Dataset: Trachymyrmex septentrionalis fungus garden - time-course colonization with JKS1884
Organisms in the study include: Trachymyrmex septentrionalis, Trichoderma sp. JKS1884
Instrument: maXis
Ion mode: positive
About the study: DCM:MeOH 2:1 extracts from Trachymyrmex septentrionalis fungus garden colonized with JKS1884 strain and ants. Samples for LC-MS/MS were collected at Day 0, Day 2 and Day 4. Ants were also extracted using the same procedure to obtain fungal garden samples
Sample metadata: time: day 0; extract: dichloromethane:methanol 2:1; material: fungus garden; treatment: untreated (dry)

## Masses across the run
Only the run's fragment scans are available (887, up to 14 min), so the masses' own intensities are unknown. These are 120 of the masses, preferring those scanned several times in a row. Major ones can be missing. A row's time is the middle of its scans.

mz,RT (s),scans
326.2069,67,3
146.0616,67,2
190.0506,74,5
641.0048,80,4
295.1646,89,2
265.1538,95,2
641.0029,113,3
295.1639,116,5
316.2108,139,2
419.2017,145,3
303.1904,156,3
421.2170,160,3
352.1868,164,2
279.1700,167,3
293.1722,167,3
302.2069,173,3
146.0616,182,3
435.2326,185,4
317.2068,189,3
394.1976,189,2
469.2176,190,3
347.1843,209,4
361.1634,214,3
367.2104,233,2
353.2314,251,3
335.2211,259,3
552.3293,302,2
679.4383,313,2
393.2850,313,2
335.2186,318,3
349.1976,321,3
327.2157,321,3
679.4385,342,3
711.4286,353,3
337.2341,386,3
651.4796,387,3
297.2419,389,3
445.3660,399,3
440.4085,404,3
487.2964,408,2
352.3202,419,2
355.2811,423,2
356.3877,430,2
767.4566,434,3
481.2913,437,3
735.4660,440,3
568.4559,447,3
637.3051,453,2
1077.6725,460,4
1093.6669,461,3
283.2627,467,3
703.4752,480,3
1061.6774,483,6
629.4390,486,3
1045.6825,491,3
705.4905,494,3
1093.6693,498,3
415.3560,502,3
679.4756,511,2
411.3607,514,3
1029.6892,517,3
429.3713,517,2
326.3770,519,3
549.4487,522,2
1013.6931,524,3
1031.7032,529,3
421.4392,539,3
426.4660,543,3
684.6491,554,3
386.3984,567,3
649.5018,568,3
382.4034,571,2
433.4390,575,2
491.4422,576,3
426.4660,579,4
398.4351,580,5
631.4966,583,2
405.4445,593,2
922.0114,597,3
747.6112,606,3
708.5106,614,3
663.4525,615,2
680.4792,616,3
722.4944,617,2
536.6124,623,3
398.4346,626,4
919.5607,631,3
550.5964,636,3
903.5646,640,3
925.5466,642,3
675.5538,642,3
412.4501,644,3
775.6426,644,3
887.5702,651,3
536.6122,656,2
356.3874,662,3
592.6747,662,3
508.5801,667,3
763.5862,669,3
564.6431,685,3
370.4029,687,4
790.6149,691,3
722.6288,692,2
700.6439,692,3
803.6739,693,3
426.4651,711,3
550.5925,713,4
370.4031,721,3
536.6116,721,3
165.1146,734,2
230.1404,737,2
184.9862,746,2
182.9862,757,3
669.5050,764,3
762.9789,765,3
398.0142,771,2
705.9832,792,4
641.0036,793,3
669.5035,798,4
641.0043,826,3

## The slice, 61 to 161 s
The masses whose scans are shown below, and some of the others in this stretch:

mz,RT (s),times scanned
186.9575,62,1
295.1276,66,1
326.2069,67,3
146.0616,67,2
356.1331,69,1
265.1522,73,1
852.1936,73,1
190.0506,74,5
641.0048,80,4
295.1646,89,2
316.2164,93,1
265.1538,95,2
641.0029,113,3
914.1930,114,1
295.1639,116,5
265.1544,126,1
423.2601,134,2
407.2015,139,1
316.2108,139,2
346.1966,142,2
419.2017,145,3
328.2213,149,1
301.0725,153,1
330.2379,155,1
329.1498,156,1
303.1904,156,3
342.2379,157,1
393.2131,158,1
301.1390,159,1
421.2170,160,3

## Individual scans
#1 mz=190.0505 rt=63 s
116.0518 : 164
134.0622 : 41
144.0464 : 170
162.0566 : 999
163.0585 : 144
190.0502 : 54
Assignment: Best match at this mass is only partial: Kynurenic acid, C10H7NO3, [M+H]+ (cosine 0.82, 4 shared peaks). Tentative formulas, best first: C10H8NO3+, score 0.48. Precursor loses CO to 162.0566, CH2O2 to 144.0464, C2H2O3 to 116.0518.

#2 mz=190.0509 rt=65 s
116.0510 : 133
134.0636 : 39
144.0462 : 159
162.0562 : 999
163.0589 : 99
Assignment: Likely Kynurenic acid, O=C(O)c1cc(=O)c2ccccc2[nH]1 (C10H7NO3, [M+H]+). Confidence 0.80. Class: Quinolines and derivatives.
Peak assignments:
- m/z 116.0510 C8H6N+ loss of C2H2O3
- m/z 144.0462 C9H6NO+ loss of CH2O2
- m/z 162.0562 C9H8NO2+ loss of CO
Chance of each structure for C10H7NO3 [M+H]+:
- Kynurenic acid, O=C(O)c1cc(=O)c2ccccc2[nH]1: 0.80
- 8-hydroxy-2-quinolinecarboxylic acid, O=C(O)c1ccc2cccc(O)c2n1: 0.05
- other: 0.15

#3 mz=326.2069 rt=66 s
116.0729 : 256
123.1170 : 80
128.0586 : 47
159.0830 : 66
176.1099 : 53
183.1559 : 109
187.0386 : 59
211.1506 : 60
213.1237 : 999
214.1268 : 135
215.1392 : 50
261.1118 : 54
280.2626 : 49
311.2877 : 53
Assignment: Likely formula C16H27N3O4 ([M+H]+, ion C16H28N3O4+). Confidence 0.89.
Peak assignments:
- m/z 123.1170 C9H15+
- m/z 213.1237 C10H17N2O3+
- m/z 215.1392 C10H19N2O3+
Chance of each structure for C16H27N3O4 [M+H]+:
- Ile-Pro-Pro, CCC(C)C(N)C(=O)N1CCCC1C(=O)N1CCCC1C(=O)O: 0.32
- Leu-Pro-Pro, CC(C)CC(N)C(=O)N1CCCC1C(=O)N1CCCC1C(=O)O: 0.30
- other: 0.38

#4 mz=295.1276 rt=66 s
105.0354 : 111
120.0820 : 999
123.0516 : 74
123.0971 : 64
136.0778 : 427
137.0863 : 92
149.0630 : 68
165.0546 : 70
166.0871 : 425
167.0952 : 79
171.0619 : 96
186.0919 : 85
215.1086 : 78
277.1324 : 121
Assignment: Precursor loses C5H7NO3 to 166.0871. Small ions: 120.0820 C8H10N+. Commonly read as 120.0820 (phenylalanine immonium), though other structures fit.

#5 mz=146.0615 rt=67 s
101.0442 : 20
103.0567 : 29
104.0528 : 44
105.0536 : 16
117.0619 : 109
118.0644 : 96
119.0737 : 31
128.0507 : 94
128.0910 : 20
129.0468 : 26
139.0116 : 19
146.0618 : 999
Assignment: Precursor loses C2H2O to 104.0528, HNCO to 103.0567. Small ions: 128.0507 C9H6N+.

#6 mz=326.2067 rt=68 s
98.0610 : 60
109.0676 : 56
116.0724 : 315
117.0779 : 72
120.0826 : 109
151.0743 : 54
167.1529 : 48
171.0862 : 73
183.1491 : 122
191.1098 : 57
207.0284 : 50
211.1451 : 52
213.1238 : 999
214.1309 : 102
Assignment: Likely formula C16H27N3O4 ([M+H]+, ion C16H28N3O4+). Confidence 0.88.
Peak assignments:
- m/z 98.0610 C5H8NO+
- m/z 183.1491 C10H19N2O+
- m/z 211.1451 C11H19N2O2+
- m/z 213.1238 C10H17N2O3+
Chance of each structure for C16H27N3O4 [M+H]+:
- Ile-Pro-Pro, CCC(C)C(N)C(=O)N1CCCC1C(=O)N1CCCC1C(=O)O: 0.37
- Leu-Pro-Pro, CC(C)CC(N)C(=O)N1CCCC1C(=O)N1CCCC1C(=O)O: 0.29
- other: 0.34

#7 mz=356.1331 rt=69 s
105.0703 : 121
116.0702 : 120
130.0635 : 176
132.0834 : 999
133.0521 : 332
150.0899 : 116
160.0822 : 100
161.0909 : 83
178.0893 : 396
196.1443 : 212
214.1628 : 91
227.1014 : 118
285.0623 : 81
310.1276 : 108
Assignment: Small ions: 116.0702 C5H10NO2+, 105.0703 C8H9+.

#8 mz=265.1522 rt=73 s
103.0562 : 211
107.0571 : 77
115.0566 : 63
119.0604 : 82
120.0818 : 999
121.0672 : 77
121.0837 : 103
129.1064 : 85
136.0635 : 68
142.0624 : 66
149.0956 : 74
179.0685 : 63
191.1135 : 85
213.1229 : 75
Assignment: Likely formula C14H20N2O3 ([M+H]+, ion C14H21N2O3+). This scan alone may not settle the call. Confidence 0.74.
Peak assignments:
- m/z 119.0604 C7H7N2+
- m/z 120.0818 C8H10N+
Chance of each structure for C14H20N2O3 [M+H]+:
- Phenylalanylvaline, CC(C)C(NC(=O)C(N)Cc1ccccc1)C(=O)O: 0.10
- other: 0.90

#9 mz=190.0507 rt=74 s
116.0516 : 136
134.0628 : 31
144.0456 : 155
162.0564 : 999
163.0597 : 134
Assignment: Likely Kynurenic acid, O=C(O)c1cc(=O)c2ccccc2[nH]1 (C10H7NO3, [M+H]+). Confidence 0.80. Class: Quinolines and derivatives.
Peak assignments:
- m/z 144.0456 C9H6NO+ loss of CH2O2
- m/z 162.0564 C9H8NO2+ loss of CO
Chance of each structure for C10H7NO3 [M+H]+:
- Kynurenic acid, O=C(O)c1cc(=O)c2ccccc2[nH]1: 0.80
- 8-hydroxy-2-quinolinecarboxylic acid, O=C(O)c1ccc2cccc(O)c2n1: 0.05
- other: 0.15

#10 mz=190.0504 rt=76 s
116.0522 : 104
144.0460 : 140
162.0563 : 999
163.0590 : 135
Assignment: Likely Kynurenic acid, O=C(O)c1cc(=O)c2ccccc2[nH]1 (C10H7NO3, [M+H]+). Confidence 0.80. Class: Quinolines and derivatives.
Peak assignments:
- m/z 144.0460 C9H6NO+ loss of CH2O2
- m/z 162.0563 C9H8NO2+ loss of CO
Chance of each structure for C10H7NO3 [M+H]+:
- Kynurenic acid, O=C(O)c1cc(=O)c2ccccc2[nH]1: 0.80
- 8-hydroxy-2-quinolinecarboxylic acid, O=C(O)c1ccc2cccc(O)c2n1: 0.05
- other: 0.15

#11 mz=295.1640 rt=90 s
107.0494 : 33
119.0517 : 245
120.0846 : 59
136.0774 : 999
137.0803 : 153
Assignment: Likely formula C15H22N2O4 ([M+H]+, ion C15H23N2O4+). Confidence 0.89. Class: Carboxylic acids and derivatives. This scan alone may not settle the call.
Peak assignments:
- m/z 136.0774 C8H10NO+

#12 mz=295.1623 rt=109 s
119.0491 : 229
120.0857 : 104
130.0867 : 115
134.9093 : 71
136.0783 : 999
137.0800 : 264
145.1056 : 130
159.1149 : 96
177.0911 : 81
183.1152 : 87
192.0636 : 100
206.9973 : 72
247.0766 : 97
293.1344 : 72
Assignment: Ion formula probably C15H23N2O4+. This scan alone may not settle the call. Some main peaks are unassigned, so the spectrum may be mixed.

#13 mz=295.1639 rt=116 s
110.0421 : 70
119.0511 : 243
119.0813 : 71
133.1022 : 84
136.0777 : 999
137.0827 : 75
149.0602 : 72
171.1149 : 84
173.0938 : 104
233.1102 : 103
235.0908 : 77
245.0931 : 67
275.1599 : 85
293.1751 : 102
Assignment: The ion is C15H23N2O4+. This scan alone may not settle the call. Some main peaks are unassigned, so the spectrum may be mixed.

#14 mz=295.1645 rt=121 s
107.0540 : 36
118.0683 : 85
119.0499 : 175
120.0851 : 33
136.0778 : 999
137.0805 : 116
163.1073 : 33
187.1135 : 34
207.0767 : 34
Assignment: The ion is C15H23N2O4+. This scan alone may not settle the call. Some main peaks are unassigned, so the spectrum may be mixed.

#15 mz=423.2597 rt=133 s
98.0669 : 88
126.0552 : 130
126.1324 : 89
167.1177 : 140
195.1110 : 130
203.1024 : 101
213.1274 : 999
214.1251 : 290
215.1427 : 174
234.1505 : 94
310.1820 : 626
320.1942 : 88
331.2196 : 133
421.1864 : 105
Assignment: Likely formula C21H34N4O5 ([M+H]+, ion C21H35N4O5+). Confidence 0.93. Class: Polypeptides. This scan alone may not settle the call.
Peak assignments:
- m/z 126.0552 C6H8NO2+
- m/z 167.1177 C9H15N2O+
- m/z 203.1024 C8H15N2O4+
- m/z 214.1251 C14H16NO+
- m/z 234.1505 C14H20NO2+
- m/z 310.1820 C20H24NO2+
Chance of each structure for C21H34N4O5 [M+H]+:
- CC(C)CC(N)C(=O)N1CCCC1C(=O)N1CCCC1C(=O)N1CCCC1C(=O)O (in silico): 0.09
- CCC(C)C(N)C(=O)N1CCCC1C(=O)N1CCCC1C(=O)N1CCCC1C(=O)O (in silico): 0.08
- other: 0.83

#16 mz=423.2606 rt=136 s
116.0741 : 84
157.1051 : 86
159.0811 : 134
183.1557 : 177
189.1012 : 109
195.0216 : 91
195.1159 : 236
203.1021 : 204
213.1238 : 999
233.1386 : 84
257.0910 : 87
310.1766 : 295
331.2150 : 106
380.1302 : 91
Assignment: Ion formula probably C21H35N4O5+. Confidence 0.58.
Peak assignments:
- m/z 159.0811 C11H11O+
- m/z 213.1238 C10H17N2O3+
- m/z 233.1386 C11H21O5+
- m/z 257.0910 C9H13N4O5+
- m/z 310.1766 C15H24N3O4+
- m/z 331.2150 C18H27N4O2+ loss of C3H8O3

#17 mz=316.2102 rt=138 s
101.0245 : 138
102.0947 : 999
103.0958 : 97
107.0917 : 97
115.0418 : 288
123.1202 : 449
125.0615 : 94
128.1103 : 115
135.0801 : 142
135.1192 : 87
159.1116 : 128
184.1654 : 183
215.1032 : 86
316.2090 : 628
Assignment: Small ions: 101.0245 C4H5O3+.

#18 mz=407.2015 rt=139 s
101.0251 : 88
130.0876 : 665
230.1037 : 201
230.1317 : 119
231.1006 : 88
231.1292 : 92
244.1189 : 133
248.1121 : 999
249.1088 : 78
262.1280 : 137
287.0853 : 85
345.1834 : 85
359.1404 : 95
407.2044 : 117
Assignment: Small ions: 130.0876 C6H12NO2+.

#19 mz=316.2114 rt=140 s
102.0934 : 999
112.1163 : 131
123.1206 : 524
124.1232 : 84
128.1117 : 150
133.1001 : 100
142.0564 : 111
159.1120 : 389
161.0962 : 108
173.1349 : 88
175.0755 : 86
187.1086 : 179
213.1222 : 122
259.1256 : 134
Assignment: Ion formula probably C16H30NO5+. This spectrum alone may not be enough to confirm it. Some main peaks are unassigned, so the spectrum may be mixed.

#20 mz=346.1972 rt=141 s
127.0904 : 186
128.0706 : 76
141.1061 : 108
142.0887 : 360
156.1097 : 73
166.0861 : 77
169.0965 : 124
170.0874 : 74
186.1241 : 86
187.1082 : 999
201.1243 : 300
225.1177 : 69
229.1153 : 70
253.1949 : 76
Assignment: Ion formula probably C15H28N3O6+. This scan alone may not settle the call. Confidence 0.79.
Peak assignments:
- m/z 128.0706 C6H10NO2+
- m/z 166.0861 C9H12NO2+
- m/z 186.1241 C8H16N3O2+
- m/z 187.1082 C8H15N2O3+
- m/z 201.1243 C9H17N2O3+
Chance of each structure for C15H27N3O6 [M+H]+:
- Val-Asp-Ile, CCC(C)C(NC(=O)C(CC(=O)O)NC(=O)C(N)C(C)C)C(=O)O: 0.07
- Leu-Asp-Val, CC(C)CC(N)C(=O)NC(CC(=O)O)C(=O)NC(C(=O)O)C(C)C: 0.04
- Asp-Val-Leu, CC(C)CC(NC(=O)C(NC(=O)C(N)CC(=O)O)C(C)C)C(=O)O: 0.03
- other: 0.86

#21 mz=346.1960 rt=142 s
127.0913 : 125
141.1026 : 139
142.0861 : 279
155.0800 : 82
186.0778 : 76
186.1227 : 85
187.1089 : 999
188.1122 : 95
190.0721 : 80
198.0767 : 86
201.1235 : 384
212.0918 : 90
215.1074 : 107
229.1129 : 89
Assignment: Ion formula probably C15H28N3O6+. This scan alone may not settle the call. Confidence 0.79.
Peak assignments:
- m/z 141.1026 C7H13N2O+
- m/z 142.0861 C7H12NO2+
- m/z 186.0778 C8H12NO4+
- m/z 187.1089 C8H15N2O3+
- m/z 190.0721 C7H12NO5+
- m/z 198.0767 C9H12NO4+
- m/z 201.1235 C9H17N2O3+
- m/z 212.0918 C10H14NO4+
- m/z 215.1074 C14H15O2+
Chance of each structure for C15H27N3O6 [M+H]+:
- Val-Asp-Ile, CCC(C)C(NC(=O)C(CC(=O)O)NC(=O)C(N)C(C)C)C(=O)O: 0.07
- Leu-Asp-Val, CC(C)CC(N)C(=O)NC(CC(=O)O)C(=O)NC(C(=O)O)C(C)C: 0.04
- Asp-Val-Leu, CC(C)CC(NC(=O)C(NC(=O)C(N)CC(=O)O)C(C)C)C(=O)O: 0.03
- other: 0.86

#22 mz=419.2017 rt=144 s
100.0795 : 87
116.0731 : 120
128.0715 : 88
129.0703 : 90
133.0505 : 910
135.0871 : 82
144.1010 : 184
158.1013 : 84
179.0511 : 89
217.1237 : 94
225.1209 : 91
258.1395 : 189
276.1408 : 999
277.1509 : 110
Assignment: Small ions: 129.0703 C10H9+.

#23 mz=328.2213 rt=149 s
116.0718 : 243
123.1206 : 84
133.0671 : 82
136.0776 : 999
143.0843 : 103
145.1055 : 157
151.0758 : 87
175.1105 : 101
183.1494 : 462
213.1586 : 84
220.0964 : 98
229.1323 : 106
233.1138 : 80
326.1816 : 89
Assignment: Ion formula probably C16H30N3O4+. This spectrum alone may not be enough to confirm it.

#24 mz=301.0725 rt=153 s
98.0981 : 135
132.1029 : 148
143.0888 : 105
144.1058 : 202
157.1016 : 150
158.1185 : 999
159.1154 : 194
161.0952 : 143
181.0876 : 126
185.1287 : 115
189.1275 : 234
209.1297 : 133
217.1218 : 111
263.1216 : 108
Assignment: Small ions: 157.1016 C12H13+.

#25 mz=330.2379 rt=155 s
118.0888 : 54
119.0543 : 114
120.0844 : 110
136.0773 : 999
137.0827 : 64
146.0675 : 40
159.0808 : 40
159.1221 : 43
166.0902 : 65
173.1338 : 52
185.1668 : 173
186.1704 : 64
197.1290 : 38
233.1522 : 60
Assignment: Tentative formulas, best first: C16H32N3O4+, score 0.15.

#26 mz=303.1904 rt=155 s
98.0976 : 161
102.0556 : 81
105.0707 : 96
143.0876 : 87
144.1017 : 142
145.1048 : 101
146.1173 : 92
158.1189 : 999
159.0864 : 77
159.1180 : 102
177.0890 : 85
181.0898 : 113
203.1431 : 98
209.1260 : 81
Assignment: Likely formula C14H26N2O5 ([M+H]+, ion C14H27N2O5+). Confidence 0.78. Class: Carboxylic acids and derivatives. This scan alone may not settle the call.
Peak assignments:
- m/z 98.0976 C6H12N+
- m/z 102.0556 C4H8NO2+
- m/z 105.0707 C8H9+
- m/z 144.1017 C7H14NO2+
- m/z 146.1173 C7H16NO2+
- m/z 158.1189 C8H16NO2+
- m/z 159.1180 C12H15+
- m/z 177.0890 C6H13N2O4+

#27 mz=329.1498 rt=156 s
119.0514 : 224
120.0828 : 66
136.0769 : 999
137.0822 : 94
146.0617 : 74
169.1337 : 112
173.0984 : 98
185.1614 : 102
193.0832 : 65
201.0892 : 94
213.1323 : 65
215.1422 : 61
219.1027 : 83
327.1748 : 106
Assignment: [M+H]+ of C18H20N2O4; a weak lead is Tyr-Phe, NC(Cc1ccc(O)cc1)C(=O)NC(Cc1ccccc1)C(=O)O or something close to it. Confidence 0.58. Class: Carboxylic acids and derivatives.
Peak assignments:
- m/z 136.0769 C8H10NO+
- m/z 146.0617 C9H8NO+
- m/z 201.0892 C8H13N2O4+
- m/z 219.1027 C13H15O3+

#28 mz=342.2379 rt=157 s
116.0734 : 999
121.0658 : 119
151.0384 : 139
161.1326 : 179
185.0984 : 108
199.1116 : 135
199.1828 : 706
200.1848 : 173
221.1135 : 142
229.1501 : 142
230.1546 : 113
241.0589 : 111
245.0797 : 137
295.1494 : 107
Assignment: Likely formula C17H31N3O4 ([M+H]+, ion C17H32N3O4+).

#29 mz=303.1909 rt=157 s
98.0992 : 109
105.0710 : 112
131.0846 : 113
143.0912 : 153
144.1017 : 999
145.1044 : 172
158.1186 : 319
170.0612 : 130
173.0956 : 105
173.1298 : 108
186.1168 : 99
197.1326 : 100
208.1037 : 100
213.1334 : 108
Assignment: Ion formula probably C14H27N2O5+. Confidence 0.58.
Peak assignments:
- m/z 105.0710 C8H9+
- m/z 144.1017 C7H14NO2+
- m/z 158.1186 C8H16NO2+
- m/z 173.1298 C8H17N2O2+

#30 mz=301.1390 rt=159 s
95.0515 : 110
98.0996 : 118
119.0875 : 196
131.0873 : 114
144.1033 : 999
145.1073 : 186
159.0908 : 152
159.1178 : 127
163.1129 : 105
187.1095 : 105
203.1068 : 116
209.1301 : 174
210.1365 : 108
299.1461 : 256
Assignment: Tentative formulas, best first: C13H21N2O6+, score 0.10. Small ions: 159.1178 C12H15+, 144.1033 C7H14NO2+.

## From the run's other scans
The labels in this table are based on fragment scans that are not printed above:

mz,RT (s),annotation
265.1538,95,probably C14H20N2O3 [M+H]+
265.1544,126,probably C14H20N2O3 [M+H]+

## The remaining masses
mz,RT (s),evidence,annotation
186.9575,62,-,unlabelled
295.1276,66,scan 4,unlabelled
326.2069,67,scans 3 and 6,probably C16H27N3O4 [M+H]+
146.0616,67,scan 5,unlabelled
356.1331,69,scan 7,unlabelled
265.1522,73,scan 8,probably C14H20N2O3 [M+H]+
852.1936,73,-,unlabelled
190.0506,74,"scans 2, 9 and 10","likely Kynurenic acid, C10H7NO3 [M+H]+"
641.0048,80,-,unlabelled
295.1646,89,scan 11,probably C15H22N2O4 [M+H]+
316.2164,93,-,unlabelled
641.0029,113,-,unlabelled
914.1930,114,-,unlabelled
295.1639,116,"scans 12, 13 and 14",tentatively C15H23N2O4+ (the spectrum may be mixed)
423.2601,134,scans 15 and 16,probably C21H34N4O5 [M+H]+
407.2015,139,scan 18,unlabelled
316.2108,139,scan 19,tentatively C16H30NO5+ (the spectrum may be mixed)
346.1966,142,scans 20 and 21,tentatively C15H28N3O6+
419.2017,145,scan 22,unlabelled
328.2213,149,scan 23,tentatively C16H30N3O4+
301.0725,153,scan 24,unlabelled
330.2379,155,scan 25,unlabelled
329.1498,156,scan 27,"tentatively Tyr-Phe or an isomer, C18H20N2O4 [M+H]+"
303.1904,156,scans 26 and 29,probably C14H26N2O5 [M+H]+
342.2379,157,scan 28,probably C17H31N3O4 [M+H]+
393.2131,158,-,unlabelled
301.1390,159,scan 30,unlabelled
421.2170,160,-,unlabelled